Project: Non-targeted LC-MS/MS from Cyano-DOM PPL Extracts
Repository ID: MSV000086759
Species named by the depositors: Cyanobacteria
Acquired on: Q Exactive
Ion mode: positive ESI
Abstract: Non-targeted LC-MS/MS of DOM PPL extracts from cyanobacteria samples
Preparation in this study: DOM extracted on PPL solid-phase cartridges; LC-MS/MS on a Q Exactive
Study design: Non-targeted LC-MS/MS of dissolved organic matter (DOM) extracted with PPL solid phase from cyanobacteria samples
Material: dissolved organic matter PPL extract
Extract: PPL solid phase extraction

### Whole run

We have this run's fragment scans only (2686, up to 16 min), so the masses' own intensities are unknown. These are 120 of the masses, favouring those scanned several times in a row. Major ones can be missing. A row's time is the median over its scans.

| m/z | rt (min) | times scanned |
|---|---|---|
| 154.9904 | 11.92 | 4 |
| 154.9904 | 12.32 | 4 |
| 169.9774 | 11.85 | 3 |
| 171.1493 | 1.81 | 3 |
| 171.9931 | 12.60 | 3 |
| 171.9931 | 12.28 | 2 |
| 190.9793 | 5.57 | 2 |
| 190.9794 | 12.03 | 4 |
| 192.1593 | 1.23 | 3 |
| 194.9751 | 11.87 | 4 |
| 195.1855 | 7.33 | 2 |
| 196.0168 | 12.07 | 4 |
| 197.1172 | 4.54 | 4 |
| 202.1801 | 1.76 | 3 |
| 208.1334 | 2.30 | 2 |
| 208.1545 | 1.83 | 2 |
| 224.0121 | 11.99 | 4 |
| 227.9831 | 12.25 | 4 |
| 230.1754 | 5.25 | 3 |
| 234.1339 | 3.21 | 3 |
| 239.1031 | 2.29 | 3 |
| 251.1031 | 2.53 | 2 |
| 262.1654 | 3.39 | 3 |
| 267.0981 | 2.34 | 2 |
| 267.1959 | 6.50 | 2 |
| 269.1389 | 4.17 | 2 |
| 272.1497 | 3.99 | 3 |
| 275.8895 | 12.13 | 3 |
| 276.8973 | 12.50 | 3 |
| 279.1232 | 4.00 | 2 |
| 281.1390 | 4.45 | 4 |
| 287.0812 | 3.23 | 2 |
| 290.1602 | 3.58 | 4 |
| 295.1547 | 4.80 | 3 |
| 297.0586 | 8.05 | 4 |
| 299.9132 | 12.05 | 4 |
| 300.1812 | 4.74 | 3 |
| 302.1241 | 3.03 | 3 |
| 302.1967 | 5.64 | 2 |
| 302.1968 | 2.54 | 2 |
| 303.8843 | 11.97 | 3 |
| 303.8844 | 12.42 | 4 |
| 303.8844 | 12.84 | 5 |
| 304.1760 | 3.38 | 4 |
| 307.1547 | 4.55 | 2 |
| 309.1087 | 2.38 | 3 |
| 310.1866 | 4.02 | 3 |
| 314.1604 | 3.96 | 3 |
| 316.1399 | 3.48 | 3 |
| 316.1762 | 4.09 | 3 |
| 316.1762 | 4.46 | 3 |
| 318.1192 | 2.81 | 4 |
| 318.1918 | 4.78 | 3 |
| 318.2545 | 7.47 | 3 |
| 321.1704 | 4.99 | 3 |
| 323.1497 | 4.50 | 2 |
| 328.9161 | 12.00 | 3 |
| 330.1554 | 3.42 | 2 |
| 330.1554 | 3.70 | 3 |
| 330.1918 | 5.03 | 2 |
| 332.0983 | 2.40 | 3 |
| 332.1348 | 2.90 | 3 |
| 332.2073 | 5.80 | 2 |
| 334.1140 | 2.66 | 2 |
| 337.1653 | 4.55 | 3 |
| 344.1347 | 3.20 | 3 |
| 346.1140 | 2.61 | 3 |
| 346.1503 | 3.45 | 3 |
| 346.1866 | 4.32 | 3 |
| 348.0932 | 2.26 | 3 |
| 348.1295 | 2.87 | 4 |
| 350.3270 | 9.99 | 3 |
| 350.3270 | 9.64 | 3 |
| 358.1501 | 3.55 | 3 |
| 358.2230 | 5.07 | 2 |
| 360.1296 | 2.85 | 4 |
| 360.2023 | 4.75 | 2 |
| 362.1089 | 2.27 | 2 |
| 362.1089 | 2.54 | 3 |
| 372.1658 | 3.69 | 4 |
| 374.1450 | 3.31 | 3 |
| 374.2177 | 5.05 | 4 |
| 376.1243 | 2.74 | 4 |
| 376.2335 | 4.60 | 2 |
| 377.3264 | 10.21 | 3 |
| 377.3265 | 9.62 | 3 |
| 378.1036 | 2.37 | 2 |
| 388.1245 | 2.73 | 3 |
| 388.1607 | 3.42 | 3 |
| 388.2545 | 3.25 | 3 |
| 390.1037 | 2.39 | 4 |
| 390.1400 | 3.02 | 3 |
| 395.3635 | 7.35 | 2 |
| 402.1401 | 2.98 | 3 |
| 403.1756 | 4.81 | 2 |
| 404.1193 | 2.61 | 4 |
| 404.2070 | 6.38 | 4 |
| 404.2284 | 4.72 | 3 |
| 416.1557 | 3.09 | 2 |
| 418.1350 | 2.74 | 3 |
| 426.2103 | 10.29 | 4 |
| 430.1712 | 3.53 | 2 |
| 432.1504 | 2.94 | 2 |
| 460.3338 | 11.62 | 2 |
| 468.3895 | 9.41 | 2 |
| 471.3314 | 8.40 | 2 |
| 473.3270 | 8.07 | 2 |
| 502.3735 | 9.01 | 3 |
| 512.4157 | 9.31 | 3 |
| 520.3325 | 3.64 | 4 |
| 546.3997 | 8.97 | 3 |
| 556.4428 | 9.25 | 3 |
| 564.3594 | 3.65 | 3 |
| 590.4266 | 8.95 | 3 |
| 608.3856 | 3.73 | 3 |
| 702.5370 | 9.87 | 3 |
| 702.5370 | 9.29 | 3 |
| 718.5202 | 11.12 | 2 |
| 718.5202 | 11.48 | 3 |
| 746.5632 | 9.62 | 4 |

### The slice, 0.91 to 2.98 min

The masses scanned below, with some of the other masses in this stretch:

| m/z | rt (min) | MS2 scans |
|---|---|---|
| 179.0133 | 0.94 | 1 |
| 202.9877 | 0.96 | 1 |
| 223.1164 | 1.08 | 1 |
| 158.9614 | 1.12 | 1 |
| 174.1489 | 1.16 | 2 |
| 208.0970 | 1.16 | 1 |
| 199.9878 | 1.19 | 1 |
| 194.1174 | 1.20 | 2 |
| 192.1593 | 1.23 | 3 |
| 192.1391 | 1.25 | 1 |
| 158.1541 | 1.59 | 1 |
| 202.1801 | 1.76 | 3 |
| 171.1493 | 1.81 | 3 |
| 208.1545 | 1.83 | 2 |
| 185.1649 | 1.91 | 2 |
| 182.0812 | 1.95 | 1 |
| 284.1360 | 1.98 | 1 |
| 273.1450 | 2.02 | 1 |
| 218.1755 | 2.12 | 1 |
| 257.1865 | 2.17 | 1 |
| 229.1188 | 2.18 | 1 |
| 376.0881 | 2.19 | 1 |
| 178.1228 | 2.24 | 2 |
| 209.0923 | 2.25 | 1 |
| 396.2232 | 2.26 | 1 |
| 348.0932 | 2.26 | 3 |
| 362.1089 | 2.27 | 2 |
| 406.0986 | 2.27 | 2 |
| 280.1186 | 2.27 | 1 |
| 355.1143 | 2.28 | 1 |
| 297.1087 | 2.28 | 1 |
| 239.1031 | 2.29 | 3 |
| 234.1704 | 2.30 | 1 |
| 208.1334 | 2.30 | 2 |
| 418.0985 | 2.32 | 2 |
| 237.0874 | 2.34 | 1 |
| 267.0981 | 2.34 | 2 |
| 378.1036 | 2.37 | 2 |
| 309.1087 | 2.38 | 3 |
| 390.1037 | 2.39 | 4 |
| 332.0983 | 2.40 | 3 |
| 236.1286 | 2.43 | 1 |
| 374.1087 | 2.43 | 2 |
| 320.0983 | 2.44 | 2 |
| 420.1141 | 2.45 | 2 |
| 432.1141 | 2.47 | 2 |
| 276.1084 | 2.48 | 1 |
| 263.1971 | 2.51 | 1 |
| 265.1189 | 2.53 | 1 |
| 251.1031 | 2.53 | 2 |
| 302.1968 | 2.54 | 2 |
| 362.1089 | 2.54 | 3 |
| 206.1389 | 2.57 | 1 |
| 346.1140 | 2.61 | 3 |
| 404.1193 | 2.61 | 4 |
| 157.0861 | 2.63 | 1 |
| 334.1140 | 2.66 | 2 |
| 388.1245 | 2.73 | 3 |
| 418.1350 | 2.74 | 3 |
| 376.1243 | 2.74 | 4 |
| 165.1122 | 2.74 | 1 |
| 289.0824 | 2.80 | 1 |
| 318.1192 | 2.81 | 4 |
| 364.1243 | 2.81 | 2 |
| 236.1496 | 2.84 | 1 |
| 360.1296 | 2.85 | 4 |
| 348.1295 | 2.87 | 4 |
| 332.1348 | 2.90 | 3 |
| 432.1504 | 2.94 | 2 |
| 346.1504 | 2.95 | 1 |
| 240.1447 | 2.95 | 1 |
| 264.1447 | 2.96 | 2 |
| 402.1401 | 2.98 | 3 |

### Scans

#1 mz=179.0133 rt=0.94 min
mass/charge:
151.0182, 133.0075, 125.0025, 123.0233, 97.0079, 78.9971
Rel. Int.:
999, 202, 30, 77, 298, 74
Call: Precursor loses CO to 151.0182, CH2O2 to 133.0075. Tentative formulas, best first: C4H7N2O4S+ 0.63. Top candidate: [M+H]+ of C4H6N2O4S. If C4H7N2O4S+: assigned product ions: 151.0182 C3H7N2O3S+, 133.0075 C3H5N2O2S+, 123.0233 C2H7N2O2S+.

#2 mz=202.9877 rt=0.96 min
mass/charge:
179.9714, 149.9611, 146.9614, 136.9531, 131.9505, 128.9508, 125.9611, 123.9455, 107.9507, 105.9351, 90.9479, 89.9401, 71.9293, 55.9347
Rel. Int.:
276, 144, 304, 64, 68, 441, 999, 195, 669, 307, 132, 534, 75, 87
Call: Likely inorganic or metal-containing ion.

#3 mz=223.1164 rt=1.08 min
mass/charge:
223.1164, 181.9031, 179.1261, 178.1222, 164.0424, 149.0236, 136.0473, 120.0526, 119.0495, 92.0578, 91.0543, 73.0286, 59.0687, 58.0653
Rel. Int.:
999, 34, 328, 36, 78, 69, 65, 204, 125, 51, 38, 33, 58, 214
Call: Composition C12H16NO3+; not identified further. The selected precursor is its M+1 isotope peak.

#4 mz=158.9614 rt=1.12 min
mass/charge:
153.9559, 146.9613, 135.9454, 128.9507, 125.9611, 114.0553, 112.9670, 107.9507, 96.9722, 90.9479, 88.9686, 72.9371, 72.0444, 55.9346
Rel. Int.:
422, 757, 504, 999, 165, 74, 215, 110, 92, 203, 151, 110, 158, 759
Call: Likely salt cluster ion.

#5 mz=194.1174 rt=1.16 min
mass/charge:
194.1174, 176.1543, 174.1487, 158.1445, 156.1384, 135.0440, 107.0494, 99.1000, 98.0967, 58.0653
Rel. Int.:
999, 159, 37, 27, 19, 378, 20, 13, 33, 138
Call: Ion formula probably C11H16NO2+.
Candidates for C11H16NO2 [M]+, with the chance of each:
  (4-carboxyphenyl)methyl-trimethylazanium, C[N+](C)(C)Cc1ccc(C(=O)O)cc1 (0.23)
  something else (0.77)
Annotated peaks:
  194.1174 C11H16NO2+ precursor
  135.0440 C8H7O2+ (C3H9N lost)
  107.0494 C7H7O+ (C4H9NO lost)
  98.0967 C6H12N+ (C5H4O2 lost)
  58.0653 C3H8N+ (C8H8O2 lost)

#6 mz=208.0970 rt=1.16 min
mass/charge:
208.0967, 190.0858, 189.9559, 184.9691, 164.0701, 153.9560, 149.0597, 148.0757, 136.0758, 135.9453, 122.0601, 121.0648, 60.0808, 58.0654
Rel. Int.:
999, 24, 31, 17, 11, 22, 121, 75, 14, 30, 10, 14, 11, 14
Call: Composition C11H14NO3+; not identified further.
Annotated peaks:
  208.0967 C11H14NO3+ precursor
  190.0858 C11H12NO2+ (H2O lost)
  164.0701 C9H10NO2+ (C2H4O lost)
  149.0597 C9H9O2+ (C2H5NO lost)
  148.0757 C9H10NO+ (C2H4O2 lost)
  136.0758 C8H10NO+ (C3H4O2 lost)
  122.0601 C7H8NO+ (C4H6O2 lost)
  121.0648 C8H9O+ (C3H5NO2 lost)
  60.0808 C3H10N+ (C8H4O3 lost)
  58.0654 C3H8N+ (C8H6O3 lost)

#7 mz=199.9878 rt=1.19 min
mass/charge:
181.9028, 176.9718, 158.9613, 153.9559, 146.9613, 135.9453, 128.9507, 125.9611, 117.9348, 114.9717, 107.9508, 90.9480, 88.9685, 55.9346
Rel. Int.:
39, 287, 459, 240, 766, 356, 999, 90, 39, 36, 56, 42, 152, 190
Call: Likely inorganic or metal-containing ion.

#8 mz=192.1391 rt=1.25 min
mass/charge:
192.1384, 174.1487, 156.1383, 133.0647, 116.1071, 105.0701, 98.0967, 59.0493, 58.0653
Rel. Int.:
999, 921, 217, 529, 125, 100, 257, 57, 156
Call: Ion formula probably C12H18NO+. A better scan would help confirm this.
Candidates for C12H18NO [M]+, with the chance of each:
  (4-acetylphenyl)methyl-trimethylazanium, CC(=O)c1ccc(C[N+](C)(C)C)cc1 (0.38)
  trimethyl-(2-oxo-3-phenylpropyl)azanium, C[N+](C)(C)CC(=O)Cc1ccccc1 (0.04)
  trimethyl-(2-oxo-1-phenylpropyl)azanium, CC(=O)C(c1ccccc1)[N+](C)(C)C (0.04)
  something else (0.54)
Annotated peaks:
  192.1384 C12H18NO+ precursor
  133.0647 C9H9O+ (C3H9N lost)
  116.1071 C6H14NO+ (C6H4 lost)
  105.0701 C8H9+ (C4H9NO lost)
  98.0967 C6H12N+ (C6H6O lost)
  59.0493 C3H7O+ (C9H11N lost)
  58.0653 C3H8N+ (C9H10O lost)

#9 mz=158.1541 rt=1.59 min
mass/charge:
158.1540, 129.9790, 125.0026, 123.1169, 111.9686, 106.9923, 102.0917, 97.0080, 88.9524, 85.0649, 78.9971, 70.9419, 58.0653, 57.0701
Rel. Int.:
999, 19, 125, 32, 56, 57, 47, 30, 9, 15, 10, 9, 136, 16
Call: Composition C9H20NO+; not identified further. Another ion of the same compound would help confirm this.

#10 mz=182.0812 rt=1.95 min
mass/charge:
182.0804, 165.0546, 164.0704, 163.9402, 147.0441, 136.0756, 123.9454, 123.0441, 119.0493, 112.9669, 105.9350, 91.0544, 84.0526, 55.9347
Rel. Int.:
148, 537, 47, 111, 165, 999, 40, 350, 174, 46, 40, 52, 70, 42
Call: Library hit: Tyrosine; C9H11NO3; [M+H]+; NC(Cc1ccc(O)cc1)C(=O)O. (Organic acids and derivatives > Carboxylic acids and derivatives).
Annotated peaks:
  182.0804 C9H12NO3+ precursor
  165.0546 C9H9O3+ (NH3 lost)
  147.0441 C9H7O2+ (H2O + NH3 lost)
  136.0756 C8H10NO+ (CH2O2 lost)
  123.0441 C7H7O2+ (C2H5NO lost)
  119.0493 C8H7O+ (CH5NO2 lost)
  91.0544 C7H7+ (C2H5NO3 lost)

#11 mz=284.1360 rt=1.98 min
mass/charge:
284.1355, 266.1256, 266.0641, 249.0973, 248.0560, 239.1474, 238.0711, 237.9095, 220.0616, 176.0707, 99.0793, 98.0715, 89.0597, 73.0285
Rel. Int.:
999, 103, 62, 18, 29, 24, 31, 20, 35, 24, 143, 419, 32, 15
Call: Precursor loses H2O to 266.1256. Fragments with one fitting formula: 89.0597 C4H9O2+.

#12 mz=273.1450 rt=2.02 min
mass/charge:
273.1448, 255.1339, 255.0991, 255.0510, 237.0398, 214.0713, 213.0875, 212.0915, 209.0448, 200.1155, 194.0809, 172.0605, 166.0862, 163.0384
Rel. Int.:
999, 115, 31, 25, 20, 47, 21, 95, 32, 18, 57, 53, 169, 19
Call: Ion C12H21N2O5+, likely [M+H]+ of C12H20N2O5; structure open.
Candidates for C12H20N2O5 [M+H]+, with the chance of each:
  O=C(O)C1C2CCC(O2)C1C(=O)NCCNCCO (0.32)
  something else (0.68)
Annotated peaks:
  273.1448 C12H21N2O5+ precursor
  255.1339 C12H19N2O4+ (H2O lost)
  214.0713 C9H12NO5+ (C3H9N lost)
  213.0875 C9H13N2O4+ (C3H8O lost)
  212.0915 C10H14NO4+ (C2H7NO lost)
  194.0809 C10H12NO3+
  172.0605 C7H10NO4+ (C5H11NO lost)
  166.0862 C9H12NO2+ (C3H9NO3 lost)
  163.0384 C9H7O3+

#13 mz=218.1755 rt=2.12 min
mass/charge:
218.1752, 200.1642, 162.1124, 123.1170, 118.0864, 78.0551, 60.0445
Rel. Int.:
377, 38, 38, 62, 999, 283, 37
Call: Composition C11H24NO3+; not identified further.
Annotated peaks:
  218.1752 C11H24NO3+ precursor
  123.1170 C9H15+
  118.0864 C5H12NO2+ (C6H12O lost)
  78.0551 C2H8NO2+ (C9H16O lost)

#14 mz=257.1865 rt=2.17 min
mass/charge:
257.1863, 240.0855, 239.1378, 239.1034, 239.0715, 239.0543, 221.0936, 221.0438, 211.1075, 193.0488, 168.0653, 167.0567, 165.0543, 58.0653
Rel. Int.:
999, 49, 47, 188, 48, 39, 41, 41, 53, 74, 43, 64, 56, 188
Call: Ion formula probably C13H25N2O3+. Another ion of the same compound would help confirm this.

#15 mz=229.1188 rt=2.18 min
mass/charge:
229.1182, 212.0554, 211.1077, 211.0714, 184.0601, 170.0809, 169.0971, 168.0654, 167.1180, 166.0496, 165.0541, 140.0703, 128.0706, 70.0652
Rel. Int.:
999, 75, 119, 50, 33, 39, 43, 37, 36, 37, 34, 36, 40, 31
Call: Ion C10H17N2O4+, likely [M+H]+ of C10H16N2O4; structure open.
Annotated peaks:
  229.1182 C10H17N2O4+ precursor
  211.1077 C10H15N2O3+ (H2O lost)
  184.0601 C8H10NO4+ (C2H7N lost)
  170.0809 C8H12NO3+ (C2H5NO lost)
  169.0971 C8H13N2O2+ (C2H4O2 lost)
  168.0654 C8H10NO3+ (C2H7NO lost)
  167.1180 C9H15N2O+ (CH2O3 lost)
  166.0496 C8H8NO3+
  165.0541 C9H9O3+
  140.0703 C7H10NO2+ (C3H7NO2 lost)
  128.0706 C6H10NO2+ (C4H7NO2 lost)
  70.0652 C4H8N+ (C6H9NO4 lost)

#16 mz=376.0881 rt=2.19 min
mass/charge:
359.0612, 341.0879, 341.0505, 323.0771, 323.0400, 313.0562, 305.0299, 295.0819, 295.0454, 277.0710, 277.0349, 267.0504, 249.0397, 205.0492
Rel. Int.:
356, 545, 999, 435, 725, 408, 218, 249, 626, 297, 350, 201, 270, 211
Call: Ion C14H18NO11+, likely [M+NH4]+ of C14H14O11; structure open.
Annotated peaks:
  359.0612 C14H15O11+ (NH3 lost)
  341.0505 C14H13O10+ (H2O + NH3 lost)
  323.0400 C14H11O9+ (2 H2O + NH3 lost)
  313.0562 C13H13O9+ (CH5NO2 lost)
  305.0299 C14H9O8+
  295.0454 C13H11O8+
  277.0349 C13H9O7+
  267.0504 C12H11O7+ (C2H7NO4 lost)
  249.0397 C12H9O6+
  205.0492 C11H9O4+ (C3H9NO7 lost)

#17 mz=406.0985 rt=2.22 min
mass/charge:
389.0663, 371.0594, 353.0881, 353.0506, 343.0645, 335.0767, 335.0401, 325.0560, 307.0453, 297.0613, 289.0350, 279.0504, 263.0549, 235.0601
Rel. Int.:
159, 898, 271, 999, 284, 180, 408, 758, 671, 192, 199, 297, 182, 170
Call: Ion C15H20NO12+, likely [M+NH4]+ of C15H16O12; structure open.
Annotated peaks:
  371.0594 C15H15O11+ (H2O + NH3 lost)
  353.0506 C15H13O10+ (2 H2O + NH3 lost)
  343.0645 C14H15O10+ (CH5NO2 lost)
  335.0401 C15H11O9+
  325.0560 C14H13O9+
  307.0453 C14H11O8+
  297.0613 C13H13O8+ (C2H7NO4 lost)
  289.0350 C14H9O7+
  279.0504 C13H11O7+
  263.0549 C13H11O6+
  235.0601 C12H11O5+ (C3H9NO7 lost)

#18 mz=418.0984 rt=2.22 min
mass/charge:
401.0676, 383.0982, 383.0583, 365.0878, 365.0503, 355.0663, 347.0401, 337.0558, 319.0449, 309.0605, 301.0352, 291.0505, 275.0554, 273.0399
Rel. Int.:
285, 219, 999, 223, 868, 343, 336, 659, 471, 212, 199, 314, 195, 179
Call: Ion C16H20NO12+, likely [M+NH4]+ of C16H16O12; structure open.
Annotated peaks:
  365.0503 C16H13O10+ (2 H2O + NH3 lost)
  355.0663 C15H15O10+ (CH5NO2 lost)
  347.0401 C16H11O9+
  337.0558 C15H13O9+
  319.0449 C15H11O8+
  309.0605 C14H13O8+ (C2H7NO4 lost)
  301.0352 C15H9O7+
  291.0505 C14H11O7+
  275.0554 C14H11O6+
  273.0399 C14H9O6+

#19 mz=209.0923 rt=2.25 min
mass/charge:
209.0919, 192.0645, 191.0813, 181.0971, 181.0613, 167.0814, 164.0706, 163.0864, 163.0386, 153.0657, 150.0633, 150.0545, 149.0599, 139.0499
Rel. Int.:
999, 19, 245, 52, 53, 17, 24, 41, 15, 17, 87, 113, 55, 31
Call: Ion C10H13N2O3+, likely [M+H]+ of C10H12N2O3; structure open.
Annotated peaks:
  209.0919 C10H13N2O3+ precursor
  192.0645 C10H10NO3+ (NH3 lost)
  191.0813 C10H11N2O2+ (H2O lost)
  181.0971 C9H13N2O2+ (CO lost)
  181.0613 C8H9N2O3+ (C2H4 lost)
  167.0814 C8H11N2O2+ (C2H2O lost)
  164.0706 C9H10NO2+ (CH3NO lost)
  163.0864 C9H11N2O+ (CH2O2 lost)
  163.0386 C9H7O3+ (CH6N2 lost)
  153.0657 C7H9N2O2+ (C3H4O lost)
  150.0545 C8H8NO2+ (C2H5NO lost)
  149.0599 C9H9O2+ (CH4N2O lost)
  139.0499 C6H7N2O2+ (C4H6O lost)

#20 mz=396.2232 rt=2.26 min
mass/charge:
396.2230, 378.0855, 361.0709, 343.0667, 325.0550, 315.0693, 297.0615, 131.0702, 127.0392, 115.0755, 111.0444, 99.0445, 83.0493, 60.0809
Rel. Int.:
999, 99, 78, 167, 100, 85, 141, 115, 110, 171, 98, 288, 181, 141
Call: Ion formula probably C17H34NO9+.
Annotated peaks:
  396.2230 C17H34NO9+ precursor
  131.0702 C6H11O3+
  127.0392 C6H7O3+
  115.0755 C6H11O2+
  111.0444 C6H7O2+
  99.0445 C5H7O2+
  83.0493 C5H7O+
  60.0809 C3H10N+

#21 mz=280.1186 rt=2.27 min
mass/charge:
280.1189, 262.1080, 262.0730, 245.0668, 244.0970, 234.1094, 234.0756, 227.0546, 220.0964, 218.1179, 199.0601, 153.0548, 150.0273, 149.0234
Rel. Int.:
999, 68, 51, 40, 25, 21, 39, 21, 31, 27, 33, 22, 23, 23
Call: Composition C14H18NO5+; not identified further.
Annotated peaks:
  280.1189 C14H18NO5+ precursor
  262.1080 C14H16NO4+ (H2O lost)
  244.0970 C14H14NO3+ (2 H2O lost)
  234.0756 C12H12NO4+ (C2H6O lost)
  220.0964 C12H14NO3+ (C2H4O2 lost)
  218.1179 C13H16NO2+ (CH2O3 lost)
  199.0601 C9H11O5+ (C5H7N lost)
  153.0548 C8H9O3+ (C6H9NO2 lost)
  149.0234 C8H5O3+ (C6H13NO2 lost)

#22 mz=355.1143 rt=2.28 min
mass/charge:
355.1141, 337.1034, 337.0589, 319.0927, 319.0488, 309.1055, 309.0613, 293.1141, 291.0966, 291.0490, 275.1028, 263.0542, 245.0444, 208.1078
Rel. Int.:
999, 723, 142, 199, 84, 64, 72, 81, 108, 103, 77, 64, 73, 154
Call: Ion C15H19N2O8+, likely [M+H]+ of C15H18N2O8; structure open.
Annotated peaks:
  355.1141 C15H19N2O8+ precursor
  337.1034 C15H17N2O7+ (H2O lost)
  319.0927 C15H15N2O6+ (2 H2O lost)
  309.0613 C14H13O8+ (CH6N2 lost)
  293.1141 C14H17N2O5+ (CH2O3 lost)
  291.0966 C14H15N2O5+ (CH2O2 + H2O lost)
  291.0490 C14H11O7+
  275.1028 C14H15N2O4+ (CH4O4 lost)
  263.0542 C13H11O6+ (C2H8N2O2 lost)
  245.0444 C13H9O5+

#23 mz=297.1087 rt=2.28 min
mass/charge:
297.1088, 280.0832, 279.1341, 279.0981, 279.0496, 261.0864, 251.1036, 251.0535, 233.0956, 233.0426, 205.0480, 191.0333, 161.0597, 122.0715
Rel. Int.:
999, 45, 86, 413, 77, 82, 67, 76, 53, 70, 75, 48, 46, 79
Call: Ion C13H17N2O6+, likely [M+H]+ of C13H16N2O6; structure open.
Annotated peaks:
  297.1088 C13H17N2O6+ precursor
  280.0832 C13H14NO6+ (NH3 lost)
  279.0981 C13H15N2O5+ (H2O lost)
  261.0864 C13H13N2O4+ (2 H2O lost)
  251.1036 C12H15N2O4+ (CH2O2 lost)
  251.0535 C12H11O6+ (CH6N2 lost)
  191.0333 C10H7O4+ (C3H10N2O2 lost)
  161.0597 C10H9O2+ (C3H8N2O4 lost)

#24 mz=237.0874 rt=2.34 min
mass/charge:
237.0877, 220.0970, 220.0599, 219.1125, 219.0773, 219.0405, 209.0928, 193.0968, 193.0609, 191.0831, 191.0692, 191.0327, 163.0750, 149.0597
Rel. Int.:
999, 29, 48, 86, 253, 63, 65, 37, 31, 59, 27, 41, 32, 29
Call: Composition C11H13N2O4+; not identified further.
Annotated peaks:
  237.0877 C11H13N2O4+ precursor
  220.0599 C11H10NO4+ (NH3 lost)
  219.0773 C11H11N2O3+ (H2O lost)
  209.0928 C10H13N2O3+ (CO lost)
  193.0968 C10H13N2O2+ (CO2 lost)
  193.0609 C9H9N2O3+ (C2H4O lost)
  191.0327 C10H7O4+ (CH6N2 lost)
  163.0750 C10H11O2+ (CH2N2O2 lost)
  149.0597 C9H9O2+ (C2H4N2O2 lost)

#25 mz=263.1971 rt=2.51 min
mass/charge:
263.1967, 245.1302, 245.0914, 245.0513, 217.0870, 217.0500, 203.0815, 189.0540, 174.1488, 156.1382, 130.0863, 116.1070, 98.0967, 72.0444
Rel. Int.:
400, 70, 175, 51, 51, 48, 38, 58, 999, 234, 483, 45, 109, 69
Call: Ion C12H27N2O4+, likely [M+H]+ of C12H26N2O4; structure open.
Annotated peaks:
  263.1967 C12H27N2O4+ precursor
  174.1488 C9H20NO2+ (C3H7NO2 lost)
  156.1382 C9H18NO+ (C3H9NO3 lost)
  130.0863 C6H12NO2+ (C6H15NO2 lost)
  116.1070 C6H14NO+ (C6H13NO3 lost)
  98.0967 C6H12N+ (C6H15NO4 lost)
  72.0444 C3H6NO+ (C9H21NO3 lost)

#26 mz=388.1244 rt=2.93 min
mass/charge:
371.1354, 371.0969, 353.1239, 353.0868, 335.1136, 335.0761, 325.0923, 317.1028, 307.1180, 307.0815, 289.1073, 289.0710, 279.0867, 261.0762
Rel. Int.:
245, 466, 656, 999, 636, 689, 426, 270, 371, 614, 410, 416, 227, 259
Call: Ion C16H22NO10+, likely [M+NH4]+ of C16H18O10; structure open.
Annotated peaks:
  371.0969 C16H19O10+ (NH3 lost)
  353.0868 C16H17O9+ (H2O + NH3 lost)
  335.0761 C16H15O8+ (2 H2O + NH3 lost)
  325.0923 C15H17O8+ (CH5NO2 lost)
  307.0815 C15H15O7+
  289.0710 C15H13O6+
  279.0867 C14H15O6+ (C2H7NO4 lost)
  261.0762 C14H13O5+

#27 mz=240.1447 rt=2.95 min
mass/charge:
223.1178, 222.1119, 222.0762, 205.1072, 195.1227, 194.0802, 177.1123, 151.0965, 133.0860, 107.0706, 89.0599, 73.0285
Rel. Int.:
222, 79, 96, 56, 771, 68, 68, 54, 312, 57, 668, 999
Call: Composition C9H22NO6+; not identified further. Likely class: Carboxylic acids and derivatives.
Annotated peaks:
  223.1178 C9H19O6+ (NH3 lost)
  205.1072 C9H17O5+ (H2O + NH3 lost)
  195.1227 C8H19O5+ (CH3NO lost)
  177.1123 C8H17O4+ (CH5NO2 lost)
  151.0965 C6H15O4+ (C3H7NO2 lost)
  133.0860 C6H13O3+ (C3H9NO3 lost)
  107.0706 C4H11O3+ (C5H11NO3 lost)
  89.0599 C4H9O2+ (C5H13NO4 lost)
  73.0285 C3H5O2+

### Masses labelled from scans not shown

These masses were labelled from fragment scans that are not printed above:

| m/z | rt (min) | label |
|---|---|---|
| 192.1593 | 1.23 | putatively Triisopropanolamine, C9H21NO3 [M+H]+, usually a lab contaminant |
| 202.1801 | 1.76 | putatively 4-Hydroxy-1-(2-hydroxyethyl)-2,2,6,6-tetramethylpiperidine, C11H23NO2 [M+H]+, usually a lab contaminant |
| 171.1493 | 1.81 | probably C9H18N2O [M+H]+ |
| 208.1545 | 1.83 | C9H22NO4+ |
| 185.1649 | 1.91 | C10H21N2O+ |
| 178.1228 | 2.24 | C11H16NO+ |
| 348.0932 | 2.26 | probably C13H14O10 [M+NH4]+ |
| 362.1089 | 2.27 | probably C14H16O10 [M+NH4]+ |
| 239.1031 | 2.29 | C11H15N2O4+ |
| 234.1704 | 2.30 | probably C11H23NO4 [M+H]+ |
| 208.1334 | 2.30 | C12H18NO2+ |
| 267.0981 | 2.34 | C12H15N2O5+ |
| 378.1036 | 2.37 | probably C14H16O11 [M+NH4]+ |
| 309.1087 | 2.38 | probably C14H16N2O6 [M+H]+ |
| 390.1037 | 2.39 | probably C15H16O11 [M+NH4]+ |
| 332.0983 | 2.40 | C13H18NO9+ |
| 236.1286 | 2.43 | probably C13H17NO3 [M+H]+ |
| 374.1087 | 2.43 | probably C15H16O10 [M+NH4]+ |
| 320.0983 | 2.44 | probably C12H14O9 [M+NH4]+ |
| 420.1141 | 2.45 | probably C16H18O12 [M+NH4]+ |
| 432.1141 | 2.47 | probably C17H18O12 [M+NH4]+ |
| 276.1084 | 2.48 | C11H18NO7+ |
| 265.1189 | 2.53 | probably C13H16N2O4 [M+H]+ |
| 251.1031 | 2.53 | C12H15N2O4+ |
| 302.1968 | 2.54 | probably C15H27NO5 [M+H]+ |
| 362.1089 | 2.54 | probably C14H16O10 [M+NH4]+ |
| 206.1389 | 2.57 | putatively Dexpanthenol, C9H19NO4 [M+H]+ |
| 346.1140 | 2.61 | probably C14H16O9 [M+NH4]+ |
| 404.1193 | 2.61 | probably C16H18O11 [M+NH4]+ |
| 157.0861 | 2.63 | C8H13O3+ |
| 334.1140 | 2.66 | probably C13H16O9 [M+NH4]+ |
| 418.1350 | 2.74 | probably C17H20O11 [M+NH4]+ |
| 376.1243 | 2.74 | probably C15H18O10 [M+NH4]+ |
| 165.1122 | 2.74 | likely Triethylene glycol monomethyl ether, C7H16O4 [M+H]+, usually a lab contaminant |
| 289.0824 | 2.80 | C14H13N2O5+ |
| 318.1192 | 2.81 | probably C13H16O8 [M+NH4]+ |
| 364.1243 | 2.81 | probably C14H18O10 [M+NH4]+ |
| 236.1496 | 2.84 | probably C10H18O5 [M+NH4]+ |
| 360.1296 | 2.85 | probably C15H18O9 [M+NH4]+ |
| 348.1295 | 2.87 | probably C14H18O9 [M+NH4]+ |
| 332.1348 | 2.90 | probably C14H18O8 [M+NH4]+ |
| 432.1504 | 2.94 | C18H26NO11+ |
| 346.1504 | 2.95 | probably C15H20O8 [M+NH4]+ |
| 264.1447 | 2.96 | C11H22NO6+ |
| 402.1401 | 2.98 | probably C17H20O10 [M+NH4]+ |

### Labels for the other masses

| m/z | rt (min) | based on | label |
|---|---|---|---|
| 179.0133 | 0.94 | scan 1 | unknown |
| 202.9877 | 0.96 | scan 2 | probably an inorganic or metal-containing ion |
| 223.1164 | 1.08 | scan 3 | perhaps an isotope peak of C12H16NO3+ |
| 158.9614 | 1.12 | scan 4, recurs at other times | probably a salt cluster ion (perhaps background, or a peak's tail) |
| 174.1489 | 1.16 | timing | probably [M+H-H2O]+ of the molecule that gives 192.1593 (putatively Triisopropanolamine), usually a lab contaminant |
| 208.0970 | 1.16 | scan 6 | C11H14NO3+ |
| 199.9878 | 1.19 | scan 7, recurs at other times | probably an inorganic or metal-containing ion (perhaps background, or a peak's tail) |
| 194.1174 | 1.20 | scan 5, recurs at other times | tentatively C11H16NO2+ (perhaps background, or a peak's tail) |
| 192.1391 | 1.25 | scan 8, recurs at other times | tentatively C12H18NO+ (perhaps background, or a peak's tail) |
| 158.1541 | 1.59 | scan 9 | probably C9H20NO+ |
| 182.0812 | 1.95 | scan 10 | putatively Tyrosine, C9H11NO3 [M+H]+ |
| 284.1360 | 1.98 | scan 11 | unknown |
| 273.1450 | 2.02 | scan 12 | probably C12H20N2O5 [M+H]+ |
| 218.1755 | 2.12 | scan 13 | C11H24NO3+ |
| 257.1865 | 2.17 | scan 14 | tentatively C13H25N2O3+ |
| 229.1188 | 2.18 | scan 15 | probably C10H16N2O4 [M+H]+ |
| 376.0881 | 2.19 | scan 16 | probably C14H14O11 [M+NH4]+ |
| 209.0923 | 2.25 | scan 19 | probably C10H12N2O3 [M+H]+ |
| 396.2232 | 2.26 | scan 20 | tentatively C17H34NO9+ |
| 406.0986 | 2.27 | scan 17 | probably C15H16O12 [M+NH4]+ |
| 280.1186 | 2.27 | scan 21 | C14H18NO5+ |
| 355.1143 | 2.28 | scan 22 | probably C15H18N2O8 [M+H]+ |
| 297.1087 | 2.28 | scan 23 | probably C13H16N2O6 [M+H]+ |
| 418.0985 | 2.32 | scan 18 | probably C16H16O12 [M+NH4]+ |
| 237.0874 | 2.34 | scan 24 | C11H13N2O4+ |
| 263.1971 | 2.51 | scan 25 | probably C12H26N2O4 [M+H]+ |
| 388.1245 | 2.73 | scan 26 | probably C16H18O10 [M+NH4]+ |
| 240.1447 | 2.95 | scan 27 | C9H22NO6+ |

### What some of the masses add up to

- At 1.23 min, 2 masses probably come from one molecule, putatively Triisopropanolamine (C9H21NO3), usually a lab contaminant: 192.1593 [M+H]+ and 174.1489 [M+H-H2O]+.